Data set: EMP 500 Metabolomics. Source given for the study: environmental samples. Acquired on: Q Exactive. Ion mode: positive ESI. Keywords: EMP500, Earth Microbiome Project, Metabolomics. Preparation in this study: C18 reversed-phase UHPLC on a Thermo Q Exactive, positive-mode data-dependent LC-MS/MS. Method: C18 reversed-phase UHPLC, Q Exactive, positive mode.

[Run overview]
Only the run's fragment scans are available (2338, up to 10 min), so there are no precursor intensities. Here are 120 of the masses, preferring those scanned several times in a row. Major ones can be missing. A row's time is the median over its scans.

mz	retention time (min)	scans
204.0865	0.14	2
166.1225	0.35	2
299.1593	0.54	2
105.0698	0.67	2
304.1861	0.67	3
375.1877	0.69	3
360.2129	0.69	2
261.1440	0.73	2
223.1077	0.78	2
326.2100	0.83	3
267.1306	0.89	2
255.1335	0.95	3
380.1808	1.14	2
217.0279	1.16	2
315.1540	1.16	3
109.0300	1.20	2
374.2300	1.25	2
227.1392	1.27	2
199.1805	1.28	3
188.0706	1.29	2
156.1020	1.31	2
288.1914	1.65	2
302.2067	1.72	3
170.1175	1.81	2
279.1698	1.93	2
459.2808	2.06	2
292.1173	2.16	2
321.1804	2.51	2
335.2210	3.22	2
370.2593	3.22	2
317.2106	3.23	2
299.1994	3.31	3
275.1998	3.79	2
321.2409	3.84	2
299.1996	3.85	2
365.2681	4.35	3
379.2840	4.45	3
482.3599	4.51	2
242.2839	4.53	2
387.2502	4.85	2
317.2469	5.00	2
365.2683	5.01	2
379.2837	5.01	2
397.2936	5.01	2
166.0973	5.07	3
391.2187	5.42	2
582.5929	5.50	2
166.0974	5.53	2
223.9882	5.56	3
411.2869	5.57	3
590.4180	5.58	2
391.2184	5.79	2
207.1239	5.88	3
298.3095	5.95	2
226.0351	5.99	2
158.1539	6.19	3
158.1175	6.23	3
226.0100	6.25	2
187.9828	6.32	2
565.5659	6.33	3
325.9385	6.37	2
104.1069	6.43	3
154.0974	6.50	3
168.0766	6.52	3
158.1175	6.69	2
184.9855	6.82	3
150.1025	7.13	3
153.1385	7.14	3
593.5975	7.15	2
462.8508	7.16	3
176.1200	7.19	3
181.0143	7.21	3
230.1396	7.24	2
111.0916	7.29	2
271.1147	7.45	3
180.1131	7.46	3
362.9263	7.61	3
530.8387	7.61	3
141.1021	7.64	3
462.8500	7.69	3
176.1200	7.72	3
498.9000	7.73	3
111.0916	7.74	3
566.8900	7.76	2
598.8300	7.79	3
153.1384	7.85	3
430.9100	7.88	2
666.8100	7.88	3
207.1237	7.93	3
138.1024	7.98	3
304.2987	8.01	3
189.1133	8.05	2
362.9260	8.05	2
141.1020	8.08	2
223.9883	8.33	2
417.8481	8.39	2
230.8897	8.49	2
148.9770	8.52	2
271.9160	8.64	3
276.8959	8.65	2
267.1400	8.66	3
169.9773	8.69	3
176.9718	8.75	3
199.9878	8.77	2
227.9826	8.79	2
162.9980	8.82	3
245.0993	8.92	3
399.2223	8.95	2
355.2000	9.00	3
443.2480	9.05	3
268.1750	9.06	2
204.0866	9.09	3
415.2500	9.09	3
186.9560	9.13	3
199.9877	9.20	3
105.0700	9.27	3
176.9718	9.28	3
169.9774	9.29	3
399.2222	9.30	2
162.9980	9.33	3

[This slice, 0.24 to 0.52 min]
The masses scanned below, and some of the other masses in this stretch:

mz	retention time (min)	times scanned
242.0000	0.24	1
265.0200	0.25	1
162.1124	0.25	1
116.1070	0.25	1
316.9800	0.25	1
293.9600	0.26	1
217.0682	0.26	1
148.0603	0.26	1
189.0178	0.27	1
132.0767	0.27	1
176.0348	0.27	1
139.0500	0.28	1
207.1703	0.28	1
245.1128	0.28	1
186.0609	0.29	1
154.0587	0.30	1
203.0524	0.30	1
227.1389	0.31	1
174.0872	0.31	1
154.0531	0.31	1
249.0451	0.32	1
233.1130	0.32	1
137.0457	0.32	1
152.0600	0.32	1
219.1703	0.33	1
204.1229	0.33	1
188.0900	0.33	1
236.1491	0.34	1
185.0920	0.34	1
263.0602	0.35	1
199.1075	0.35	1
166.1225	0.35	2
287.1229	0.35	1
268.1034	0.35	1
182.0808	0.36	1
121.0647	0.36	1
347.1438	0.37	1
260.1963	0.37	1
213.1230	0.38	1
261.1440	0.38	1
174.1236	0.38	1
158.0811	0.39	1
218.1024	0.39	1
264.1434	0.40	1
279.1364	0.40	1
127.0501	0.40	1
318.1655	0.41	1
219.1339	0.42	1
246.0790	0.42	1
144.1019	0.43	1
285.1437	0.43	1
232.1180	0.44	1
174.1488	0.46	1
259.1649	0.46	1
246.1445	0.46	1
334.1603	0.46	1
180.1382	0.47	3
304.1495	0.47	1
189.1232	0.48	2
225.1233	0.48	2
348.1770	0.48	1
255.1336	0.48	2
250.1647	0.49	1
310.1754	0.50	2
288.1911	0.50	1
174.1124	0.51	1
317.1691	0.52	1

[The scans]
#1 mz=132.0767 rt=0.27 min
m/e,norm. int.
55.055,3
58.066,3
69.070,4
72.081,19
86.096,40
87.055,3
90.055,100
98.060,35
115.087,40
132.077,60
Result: [M+H]+ of C4H9N3O2, probably Creatine, CN(CC(=O)O)C(=N)N.

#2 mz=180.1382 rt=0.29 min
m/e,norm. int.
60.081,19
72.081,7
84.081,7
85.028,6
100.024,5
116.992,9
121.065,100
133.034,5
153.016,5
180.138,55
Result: Tentative composition C11H18NO+. Another ion of the same compound would help confirm this. Estimated probability 0.63.
Annotated peaks:
180.138 C11H18NO+ precursor
121.065 C8H9O+
84.081 C5H10N+
72.081 C4H10N+
60.081 C3H10N+

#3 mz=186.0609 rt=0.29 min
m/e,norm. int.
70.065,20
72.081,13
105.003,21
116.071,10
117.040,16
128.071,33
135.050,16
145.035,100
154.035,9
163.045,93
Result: Low-mass fragments fit 116.071 C5H10NO2+. No formula scored well. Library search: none.

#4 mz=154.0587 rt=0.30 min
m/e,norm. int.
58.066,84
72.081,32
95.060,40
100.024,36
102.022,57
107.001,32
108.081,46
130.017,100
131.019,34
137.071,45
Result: Appears at about the same time as scan 1, and the two masses fit one molecule, C4H9N3O2, as [M+H]+ there and [M+Na]+ here. From this scan alone: Low-mass fragments fit 58.066 C3H8N+. No formula scored well. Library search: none.

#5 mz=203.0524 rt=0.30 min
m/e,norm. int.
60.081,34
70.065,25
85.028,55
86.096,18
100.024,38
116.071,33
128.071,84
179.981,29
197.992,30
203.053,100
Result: No formula scored well. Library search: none.

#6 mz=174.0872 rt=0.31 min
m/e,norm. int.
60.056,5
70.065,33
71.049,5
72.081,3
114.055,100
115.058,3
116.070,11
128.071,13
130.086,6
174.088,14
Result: [M+H]+ of C6H11N3O3; best candidate, uncertain: 2-oxoarginine, N=C(N)NCCCC(=O)C(=O)O. Estimated probability 0.68. Likely class: Carboxylic acids and derivatives.
Annotated peaks:
174.088 C6H12N3O3+ precursor
116.070 C5H10NO2+
114.055 C5H8NO2+
71.049 C4H7O+
70.065 C4H8N+
Ranked candidates for C6H11N3O3 [M+H]+:
2-oxoarginine, N=C(N)NCCCC(=O)C(=O)O 68%
other 32%

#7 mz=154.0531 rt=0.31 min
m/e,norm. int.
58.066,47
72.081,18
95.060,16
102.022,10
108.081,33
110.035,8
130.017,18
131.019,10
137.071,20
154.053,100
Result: Tentative composition C4H12NO3S+. The call may need more than this one scan.

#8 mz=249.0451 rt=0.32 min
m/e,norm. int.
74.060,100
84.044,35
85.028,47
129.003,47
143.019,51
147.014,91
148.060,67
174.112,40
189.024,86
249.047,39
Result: Precursor loses C2H4O2 to 189.024. Ranked ion formulas (unconfirmed): C9H14ClN2O2S+, score 0.16. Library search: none.

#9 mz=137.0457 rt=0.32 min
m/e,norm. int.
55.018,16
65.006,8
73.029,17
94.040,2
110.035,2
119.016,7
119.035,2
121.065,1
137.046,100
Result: C5H5N4O+; most likely C5H4N4O as [M+H]+. No structure assigned.

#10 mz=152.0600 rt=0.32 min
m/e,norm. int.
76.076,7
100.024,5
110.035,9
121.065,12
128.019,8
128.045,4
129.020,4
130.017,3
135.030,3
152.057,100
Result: Low-mass fragments fit 76.076 C3H10NO+. No formula scored well. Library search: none.

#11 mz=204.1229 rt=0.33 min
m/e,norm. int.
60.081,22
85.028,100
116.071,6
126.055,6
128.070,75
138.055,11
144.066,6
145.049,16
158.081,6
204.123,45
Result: Composition C9H18NO4+; not identified further. Estimated probability 1.00.
Annotated peaks:
204.123 C9H18NO4+ precursor
158.081 C7H12NO3+
145.049 C6H9O4+
144.066 C6H10NO3+
138.055 C7H8NO2+
128.070 C6H10NO2+
126.055 C6H8NO2+
116.071 C5H10NO2+
85.028 C4H5O2+
60.081 C3H10N+

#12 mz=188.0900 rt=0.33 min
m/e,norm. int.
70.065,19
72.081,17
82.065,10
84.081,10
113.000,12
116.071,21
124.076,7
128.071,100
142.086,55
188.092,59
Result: Low-mass fragments fit 142.086 C7H12NO2+, 128.071 C6H10NO2+, 124.076 C7H10NO+, 116.071 C5H10NO2+, 84.081 C5H10N+, 82.065 C5H8N+, 72.081 C4H10N+, 70.065 C4H8N+. Often a marker: 70.065 (proline immonium); isomers are possible. No formula scored well. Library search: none.

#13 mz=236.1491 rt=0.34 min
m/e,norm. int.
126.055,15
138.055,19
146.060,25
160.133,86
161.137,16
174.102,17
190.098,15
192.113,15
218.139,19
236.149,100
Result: Tentative composition C10H22NO5+. Estimated probability 0.53.
Annotated peaks:
236.149 C10H22NO5+ precursor
218.139 C10H20NO4+
160.133 C8H18NO2+
138.055 C7H8NO2+
126.055 C6H8NO2+

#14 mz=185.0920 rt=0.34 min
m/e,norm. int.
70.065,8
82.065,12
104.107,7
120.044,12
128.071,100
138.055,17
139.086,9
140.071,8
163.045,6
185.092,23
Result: C8H13N2O3+; most likely C8H12N2O3 as [M+H]+. No structure assigned. Estimated probability 0.70.
Annotated peaks:
185.092 C8H13N2O3+ precursor
140.071 C7H10NO2+
139.086 C7H11N2O+
138.055 C7H8NO2+
128.071 C6H10NO2+
120.044 C7H6NO+
82.065 C5H8N+
70.065 C4H8N+

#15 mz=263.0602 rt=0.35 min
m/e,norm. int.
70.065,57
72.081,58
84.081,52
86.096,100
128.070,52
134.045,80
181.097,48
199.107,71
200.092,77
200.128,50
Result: Low-mass fragments fit 70.065 C4H8N+. Often a marker: 70.065 (proline immonium); isomers are possible. No formula scored well. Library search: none.

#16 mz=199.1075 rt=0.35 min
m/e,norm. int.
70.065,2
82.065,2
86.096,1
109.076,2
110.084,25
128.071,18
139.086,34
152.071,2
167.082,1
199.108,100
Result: Composition C9H15N2O3+; not identified further. Estimated probability 1.00.
Annotated peaks:
199.108 C9H15N2O3+ precursor
167.082 C8H11N2O2+
152.071 C8H10NO2+
139.086 C7H11N2O+
128.071 C6H10NO2+
109.076 C6H9N2+
82.065 C5H8N+
70.065 C4H8N+

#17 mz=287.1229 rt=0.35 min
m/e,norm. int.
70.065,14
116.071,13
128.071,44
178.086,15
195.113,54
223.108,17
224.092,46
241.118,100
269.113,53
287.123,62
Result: Tentative composition C12H19N2O6+. Estimated probability 0.81. Likely class: Carboxylic acids and derivatives.
Annotated peaks:
287.123 C12H19N2O6+ precursor
269.113 C12H17N2O5+
241.118 C11H17N2O4+
224.092 C11H14NO4+
223.108 C11H15N2O3+
195.113 C10H15N2O2+
178.086 C10H12NO2+
128.071 C6H10NO2+
116.071 C5H10NO2+
70.065 C4H8N+

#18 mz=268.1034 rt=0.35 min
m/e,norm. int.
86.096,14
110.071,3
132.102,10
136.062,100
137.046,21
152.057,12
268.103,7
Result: [M+H]+ of C10H13N5O4, probably Adenosine, Nc1ncnc2c1ncn2C1OC(CO)C(O)C1O. Estimated probability 0.79. Likely class: Purine nucleosides.
Annotated peaks:
268.103 C10H14N5O4+ precursor
152.057 C5H6N5O+
137.046 C5H5N4O+
136.062 C5H6N5+ protonated adenine
Ranked candidates for C10H13N5O4 [M+H]+:
Adenosine, Nc1ncnc2c1ncn2C1OC(CO)C(O)C1O 79%
other 21%

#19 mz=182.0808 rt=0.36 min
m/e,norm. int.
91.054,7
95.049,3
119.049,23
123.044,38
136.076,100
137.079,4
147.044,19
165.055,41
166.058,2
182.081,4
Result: Level 2: Tyrosine | C9H11NO3 | [M+H]+ | NC(Cc1ccc(O)cc1)C(=O)O. Class: Carboxylic acids and derivatives.
Annotated peaks:
182.081 C9H12NO3+ precursor
165.055 C9H9O3+
147.044 C9H7O2+
136.076 C8H10NO+
123.044 C7H7O2+
119.049 C8H7O+
95.049 C6H7O+
91.054 C7H7+

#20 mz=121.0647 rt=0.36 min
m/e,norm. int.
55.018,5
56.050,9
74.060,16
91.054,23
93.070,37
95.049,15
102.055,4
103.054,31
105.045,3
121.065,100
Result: Composition C8H9O+; not identified further. Estimated probability 1.00.
Annotated peaks:
121.065 C8H9O+ precursor
103.054 C8H7+
95.049 C6H7O+
93.070 C7H9+
91.054 C7H7+
55.018 C3H3O+

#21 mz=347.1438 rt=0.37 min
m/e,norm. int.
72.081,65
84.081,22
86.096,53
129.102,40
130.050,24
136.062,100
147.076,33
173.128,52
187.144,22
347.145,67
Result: Low-mass fragments fit 173.128 C8H17N2O2+, 147.076 C5H11N2O3+, 136.062 C5H6N5+, 130.050 C5H8NO3+, 129.102 C6H13N2O+, 86.096 C5H12N+, 84.081 C5H10N+, 72.081 C4H10N+. Often a marker: 136.062 (protonated adenine), 86.096 (leucine or isoleucine immonium), 84.081 (lysine or pipecolate immonium); isomers are possible. No formula scored well. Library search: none.

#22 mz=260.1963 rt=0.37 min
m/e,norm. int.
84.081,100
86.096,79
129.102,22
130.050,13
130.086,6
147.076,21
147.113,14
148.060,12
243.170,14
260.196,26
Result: C12H26N3O3+; most likely C12H25N3O3 as [M+H]+. No structure assigned. Estimated probability 0.99. Likely class: Carboxylic acids and derivatives.
Annotated peaks:
260.196 C12H26N3O3+ precursor
243.170 C12H23N2O3+
147.113 C6H15N2O2+
147.076 C5H11N2O3+
130.086 C6H12NO2+
130.050 C5H8NO3+
129.102 C6H13N2O+
86.096 C5H12N+
84.081 C5H10N+
Ranked candidates for C12H25N3O3 [M+H]+:
Lysyl-Isoleucine, CCC(C)C(NC(=O)C(N)CCCCN)C(=O)O 9%
isoleucyl-lysine, CCC(C)C(N)C(=O)NC(CCCCN)C(=O)O 5%
H-Lys-Leu-OH, CC(C)CC(NC(=O)C(N)CCCCN)C(=O)O 5%
6-amino-2-(2-aminohexanoylamino)hexanoic acid, CCCCC(N)C(=O)NC(CCCCN)C(=O)O 3%
other 78%

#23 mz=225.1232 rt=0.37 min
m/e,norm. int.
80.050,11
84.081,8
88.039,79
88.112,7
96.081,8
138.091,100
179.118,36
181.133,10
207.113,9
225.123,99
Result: C11H17N2O3+; most likely C11H16N2O3 as [M+H]+. No structure assigned. Estimated probability 0.82.
Annotated peaks:
225.123 C11H17N2O3+ precursor
207.113 C11H15N2O2+
181.133 C10H17N2O+
179.118 C10H15N2O+
138.091 C8H12NO+
96.081 C6H10N+
88.112 C5H14N+
88.039 C3H6NO2+
84.081 C5H10N+
80.050 C5H6N+

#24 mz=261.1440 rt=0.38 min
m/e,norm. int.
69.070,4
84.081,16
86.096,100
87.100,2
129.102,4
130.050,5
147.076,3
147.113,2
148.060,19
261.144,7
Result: [M+H]+, C11H20N2O5, CC(C)CC(N)C(=O)NC(CCC(=O)O)C(=O)O, Leu-Glu [level 2] No standard was run, so an isomer is possible. Belongs to Organic acids and derivatives > Carboxylic acids and derivatives.
Annotated peaks:
261.144 C11H21N2O5+ precursor
148.060 C5H10NO4+
147.113 C6H15N2O2+
147.076 C5H11N2O3+
130.050 C5H8NO3+
129.102 C6H13N2O+
86.096 C5H12N+
84.081 C5H10N+
69.070 C5H9+

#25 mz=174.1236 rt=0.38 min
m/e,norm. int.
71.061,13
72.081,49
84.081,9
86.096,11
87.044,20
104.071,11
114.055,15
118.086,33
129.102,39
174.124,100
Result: C7H16N3O2+; most likely C7H15N3O2 as [M+H]+. No structure assigned. Estimated probability 0.80. Likely class: Carboxylic acids and derivatives.
Annotated peaks:
174.124 C7H16N3O2+ precursor
129.102 C6H13N2O+
118.086 C5H12NO2+
114.055 C5H8NO2+
104.071 C4H10NO2+
87.044 C4H7O2+
86.096 C5H12N+
84.081 C5H10N+
72.081 C4H10N+
71.061 C3H7N2+
Ranked candidates for C7H15N3O2 [M+H]+:
CN=C(N)NC(C(=O)O)C(C)C (in silico) 5%
CN=C(NC)NCCCC(=O)O (in silico) 4%
NIO, CC(=N)NCCCC(N)C(=O)O 4%
other 87%

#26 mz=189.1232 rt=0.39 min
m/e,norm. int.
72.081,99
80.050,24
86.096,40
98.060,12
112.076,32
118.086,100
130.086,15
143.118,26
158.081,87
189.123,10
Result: C8H17N2O3+; most likely C8H16N2O3 as [M+H]+. No structure assigned. Estimated probability 0.91.
Annotated peaks:
189.123 C8H17N2O3+ precursor
158.081 C7H12NO3+
143.118 C7H15N2O+
130.086 C6H12NO2+
118.086 C5H12NO2+
112.076 C6H10NO+
98.060 C5H8NO+
86.096 C5H12N+
80.050 C5H6N+
72.081 C4H10N+
Ranked candidates for C8H16N2O3 [M+H]+:
Ala-Val, CC(N)C(=O)NC(C(=O)O)C(C)C 8%
3-methyl-2-[[2-(methylamino)acetyl]amino]butanoic acid, CNCC(=O)NC(C(=O)O)C(C)C (in silico) 5%
other 87%

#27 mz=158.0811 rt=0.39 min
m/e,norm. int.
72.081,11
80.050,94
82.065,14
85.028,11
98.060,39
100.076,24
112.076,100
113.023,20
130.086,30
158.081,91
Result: Composition C7H12NO3+; not identified further. Estimated probability 0.99.
Annotated peaks:
158.081 C7H12NO3+ precursor
130.086 C6H12NO2+
113.023 C5H5O3+
112.076 C6H10NO+
100.076 C5H10NO+
98.060 C5H8NO+
85.028 C4H5O2+
82.065 C5H8N+
80.050 C5H6N+
72.081 C4H10N+

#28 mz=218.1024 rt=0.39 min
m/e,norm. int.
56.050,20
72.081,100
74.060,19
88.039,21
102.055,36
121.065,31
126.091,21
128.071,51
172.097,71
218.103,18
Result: Tentative composition C9H16NO5+. Estimated probability 0.84. Likely class: Carboxylic acids and derivatives.
Annotated peaks:
218.103 C9H16NO5+ precursor
172.097 C8H14NO3+
128.071 C6H10NO2+
126.091 C7H12NO+
121.065 C8H9O+
102.055 C4H8NO2+
88.039 C3H6NO2+
74.060 C3H8NO+
72.081 C4H10N+
56.050 C3H6N+

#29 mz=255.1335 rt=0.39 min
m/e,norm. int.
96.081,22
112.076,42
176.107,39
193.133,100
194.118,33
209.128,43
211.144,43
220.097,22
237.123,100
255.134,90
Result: C12H19N2O4+; most likely C12H18N2O4 as [M+H]+. No structure assigned. Estimated probability 0.76.
Annotated peaks:
255.134 C12H19N2O4+ precursor
237.123 C12H17N2O3+
220.097 C12H14NO3+
211.144 C11H19N2O2+
209.128 C11H17N2O2+
194.118 C11H16NO2+
193.133 C11H17N2O+
176.107 C11H14NO+
112.076 C6H10NO+
96.081 C6H10N+

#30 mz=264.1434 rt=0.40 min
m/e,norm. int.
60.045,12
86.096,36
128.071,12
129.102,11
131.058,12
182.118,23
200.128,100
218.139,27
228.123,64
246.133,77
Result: Level 3: related to the [M+H]+ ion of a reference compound, CC(C)(C)C(N)C(=O)OCC(=O)C(O)C(O)C(O)CO, with -CH2O (-30.0106 Da). Ion C11H22NO6+, neutral C11H21NO6. The scaffold is a hypothesis.
Annotated peaks:
246.133 C11H20NO5+
228.123 C11H18NO4+
218.139 C10H20NO4+
200.128 C10H18NO3+
182.118 C10H16NO2+
86.096 C5H12N+

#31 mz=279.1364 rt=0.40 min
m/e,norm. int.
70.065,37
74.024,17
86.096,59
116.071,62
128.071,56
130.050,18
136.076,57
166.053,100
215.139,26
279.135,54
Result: Tentatively tyrosyl-proline, NC(Cc1ccc(O)cc1)C(=O)N1CCCC1C(=O)O or a related isomer (C14H18N2O4, [M+H]+). Estimated probability 0.56.
Annotated peaks:
279.135 C14H19N2O4+ precursor
166.053 C11H6N2+•
136.076 C8H10NO+
130.050 C5H8NO3+
128.071 C6H10NO2+
116.071 C5H10NO2+
86.096 C5H12N+
74.024 C2H4NO2+
70.065 C4H8N+

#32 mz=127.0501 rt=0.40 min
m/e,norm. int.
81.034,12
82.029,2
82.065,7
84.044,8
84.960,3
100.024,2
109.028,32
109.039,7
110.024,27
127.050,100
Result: [M+H]+ of C5H6N2O2, probably Thymine, Cc1cnc(O)nc1O.

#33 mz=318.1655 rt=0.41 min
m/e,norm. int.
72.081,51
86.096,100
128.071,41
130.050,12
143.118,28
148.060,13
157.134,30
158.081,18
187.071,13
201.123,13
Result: C13H24N3O6+; most likely C13H23N3O6 as [M+H]+. No structure assigned. Estimated probability 0.96.
Annotated peaks:
201.123 C9H17N2O3+
187.071 C7H11N2O4+
158.081 C7H12NO3+
157.134 C8H17N2O+
148.060 C5H10NO4+
143.118 C7H15N2O+
130.050 C5H8NO3+
128.071 C6H10NO2+
86.096 C5H12N+
72.081 C4H10N+

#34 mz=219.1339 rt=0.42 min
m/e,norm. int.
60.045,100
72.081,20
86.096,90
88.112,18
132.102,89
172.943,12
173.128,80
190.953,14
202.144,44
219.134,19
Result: Level 3: C9H18N2O4 | [M+H]+ | Serylleucine or isomer | CC(C)CC(NC(=O)C(N)CO)C(=O)O The isomer Ser-Ile (CCC(C)C(NC(=O)C(N)CO)C(=O)O) fits about as well. Compound class: Organic acids and derivatives > Carboxylic acids and derivatives.
Annotated peaks:
219.134 C9H19N2O4+ precursor
173.128 C8H17N2O2+
132.102 C6H14NO2+
86.096 C5H12N+
72.081 C4H10N+
60.045 C2H6NO+

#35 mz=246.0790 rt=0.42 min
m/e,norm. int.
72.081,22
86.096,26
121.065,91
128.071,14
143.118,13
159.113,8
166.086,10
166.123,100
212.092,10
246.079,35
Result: Tentative composition C10H16NO4S+. Estimated probability 0.58.
Annotated peaks:
246.079 C10H16NO4S+ precursor
212.092 C10H14NO4+
166.123 C10H16NO+
166.086 C9H12NO2+
128.071 C6H10NO2+
121.065 C8H9O+
86.096 C5H12N+
72.081 C4H10N+
Ranked candidates for C10H15NO4S [M+H]+:
CN(C)CCc1ccc(OS(=O)(=O)O)cc1 (in silico) 13%
other 87%

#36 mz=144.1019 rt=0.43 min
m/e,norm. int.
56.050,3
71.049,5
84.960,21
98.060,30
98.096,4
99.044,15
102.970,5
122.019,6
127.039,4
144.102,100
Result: Composition C7H14NO2+; not identified further. Estimated probability 0.99.
Annotated peaks:
144.102 C7H14NO2+ precursor
99.044 C5H7O2+
98.096 C6H12N+
98.060 C5H8NO+
71.049 C4H7O+
56.050 C3H6N+

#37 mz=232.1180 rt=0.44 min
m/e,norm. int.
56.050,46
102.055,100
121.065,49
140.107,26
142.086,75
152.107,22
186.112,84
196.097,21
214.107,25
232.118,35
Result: C10H18NO5+; most likely C10H17NO5 as [M+H]+. No structure assigned. Estimated probability 0.94. Likely class: Carboxylic acids and derivatives.
Annotated peaks:
232.118 C10H18NO5+ precursor
214.107 C10H16NO4+
196.097 C10H14NO3+
186.112 C9H16NO3+
152.107 C9H14NO+
142.086 C7H12NO2+
140.107 C8H14NO+
121.065 C8H9O+
102.055 C4H8NO2+
56.050 C3H6N+
Ranked candidates for C10H17NO5 [M+H]+:
CCC(C)C(=O)C(=O)NC(C(=O)O)C(C)O (in silico) 6%
CC(C)CC(=O)C(=O)NC(C(=O)O)C(C)O (in silico) 4%
other 90%

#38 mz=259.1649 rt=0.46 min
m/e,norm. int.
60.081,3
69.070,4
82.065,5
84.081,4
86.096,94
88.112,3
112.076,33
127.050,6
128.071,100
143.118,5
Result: Composition C12H23N2O4+; not identified further. Estimated probability 1.00. Likely class: Carboxylic acids and derivatives.
Annotated peaks:
143.118 C7H15N2O+
128.071 C6H10NO2+
127.050 C5H7N2O2+
112.076 C6H10NO+
86.096 C5H12N+
84.081 C5H10N+
82.065 C5H8N+
69.070 C5H9+

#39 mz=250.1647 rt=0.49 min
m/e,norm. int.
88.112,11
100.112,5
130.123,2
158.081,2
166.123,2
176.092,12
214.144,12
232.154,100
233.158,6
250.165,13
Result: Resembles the [M+H]+ spectrum of *NC(C=O)C(O)C(O)C(O)CO with * = one 10:1 alkyl chain (m/z 318.2275); the precursor differs by -C5H8. So [M+H]+ of C11H23NO5. The formula is firmer than the structure.
Annotated peaks:
250.165 C11H24NO5+ precursor
232.154 C11H22NO4+
214.144 C11H20NO3+
176.092 C7H14NO4+
166.123 C10H16NO+
130.123 C7H16NO+
100.112 C6H14N+
88.112 C5H14N+

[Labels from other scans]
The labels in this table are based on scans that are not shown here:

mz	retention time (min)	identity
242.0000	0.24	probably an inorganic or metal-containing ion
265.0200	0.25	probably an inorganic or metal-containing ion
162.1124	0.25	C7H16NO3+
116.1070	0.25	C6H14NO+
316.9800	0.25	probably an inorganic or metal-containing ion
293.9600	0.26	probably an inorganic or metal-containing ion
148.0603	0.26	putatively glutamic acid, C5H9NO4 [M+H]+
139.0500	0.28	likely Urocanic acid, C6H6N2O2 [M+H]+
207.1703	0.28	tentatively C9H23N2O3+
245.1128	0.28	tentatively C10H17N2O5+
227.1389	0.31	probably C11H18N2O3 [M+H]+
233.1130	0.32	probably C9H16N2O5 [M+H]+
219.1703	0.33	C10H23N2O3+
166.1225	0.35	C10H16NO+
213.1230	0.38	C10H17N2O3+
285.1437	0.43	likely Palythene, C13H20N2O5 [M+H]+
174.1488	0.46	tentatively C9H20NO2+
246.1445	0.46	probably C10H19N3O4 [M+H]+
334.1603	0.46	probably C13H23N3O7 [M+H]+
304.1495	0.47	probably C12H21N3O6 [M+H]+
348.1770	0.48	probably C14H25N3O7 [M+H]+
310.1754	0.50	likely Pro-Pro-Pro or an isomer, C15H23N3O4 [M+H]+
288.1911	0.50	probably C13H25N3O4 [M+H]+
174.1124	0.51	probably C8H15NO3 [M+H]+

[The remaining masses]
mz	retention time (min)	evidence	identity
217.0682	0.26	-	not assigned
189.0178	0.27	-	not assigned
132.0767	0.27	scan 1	likely Creatine, C4H9N3O2 [M+H]+
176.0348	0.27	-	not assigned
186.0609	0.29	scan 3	not assigned
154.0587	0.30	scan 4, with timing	probably [M+Na]+ of the molecule that gives 132.0767 (likely Creatine)
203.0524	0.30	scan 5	not assigned
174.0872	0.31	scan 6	tentatively 2-oxoarginine, C6H11N3O3 [M+H]+
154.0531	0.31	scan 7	tentatively C4H12NO3S+
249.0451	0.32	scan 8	not assigned
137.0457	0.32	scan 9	probably C5H4N4O [M+H]+
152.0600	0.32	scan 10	not assigned
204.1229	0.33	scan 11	C9H18NO4+
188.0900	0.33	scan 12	not assigned
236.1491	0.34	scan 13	tentatively C10H22NO5+
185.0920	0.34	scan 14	probably C8H12N2O3 [M+H]+
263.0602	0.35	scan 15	not assigned
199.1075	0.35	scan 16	C9H15N2O3+
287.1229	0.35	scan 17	tentatively C12H19N2O6+
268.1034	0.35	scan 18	likely Adenosine, C10H13N5O4 [M+H]+
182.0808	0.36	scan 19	putatively Tyrosine, C9H11NO3 [M+H]+
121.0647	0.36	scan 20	C8H9O+
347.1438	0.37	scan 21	not assigned
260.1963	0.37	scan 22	probably C12H25N3O3 [M+H]+
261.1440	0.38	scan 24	putatively Leu-Glu or an isomer, C11H20N2O5 [M+H]+
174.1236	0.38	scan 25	probably C7H15N3O2 [M+H]+
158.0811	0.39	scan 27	C7H12NO3+
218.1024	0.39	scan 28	tentatively C9H16NO5+
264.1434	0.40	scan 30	probably C11H21NO6 [M+H]+
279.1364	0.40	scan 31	tentatively tyrosyl-proline or an isomer, C14H18N2O4 [M+H]+
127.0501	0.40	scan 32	likely Thymine, C5H6N2O2 [M+H]+
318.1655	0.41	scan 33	probably C13H23N3O6 [M+H]+
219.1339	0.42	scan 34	tentatively Serylleucine or an isomer, C9H18N2O4 [M+H]+
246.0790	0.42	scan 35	tentatively C10H16NO4S+
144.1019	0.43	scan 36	C7H14NO2+
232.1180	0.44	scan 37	probably C10H17NO5 [M+H]+
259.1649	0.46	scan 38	C12H23N2O4+
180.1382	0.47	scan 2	tentatively C11H18NO+
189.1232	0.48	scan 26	probably C8H16N2O3 [M+H]+
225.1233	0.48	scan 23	probably C11H16N2O3 [M+H]+
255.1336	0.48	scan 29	probably C12H18N2O4 [M+H]+
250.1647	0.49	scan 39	probably C11H23NO5 [M+H]+
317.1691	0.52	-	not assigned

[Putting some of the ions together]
- At 0.27 min, 2 masses probably come from one molecule, likely Creatine (C4H9N3O2): 132.0767 [M+H]+ and 154.0587 [M+Na]+.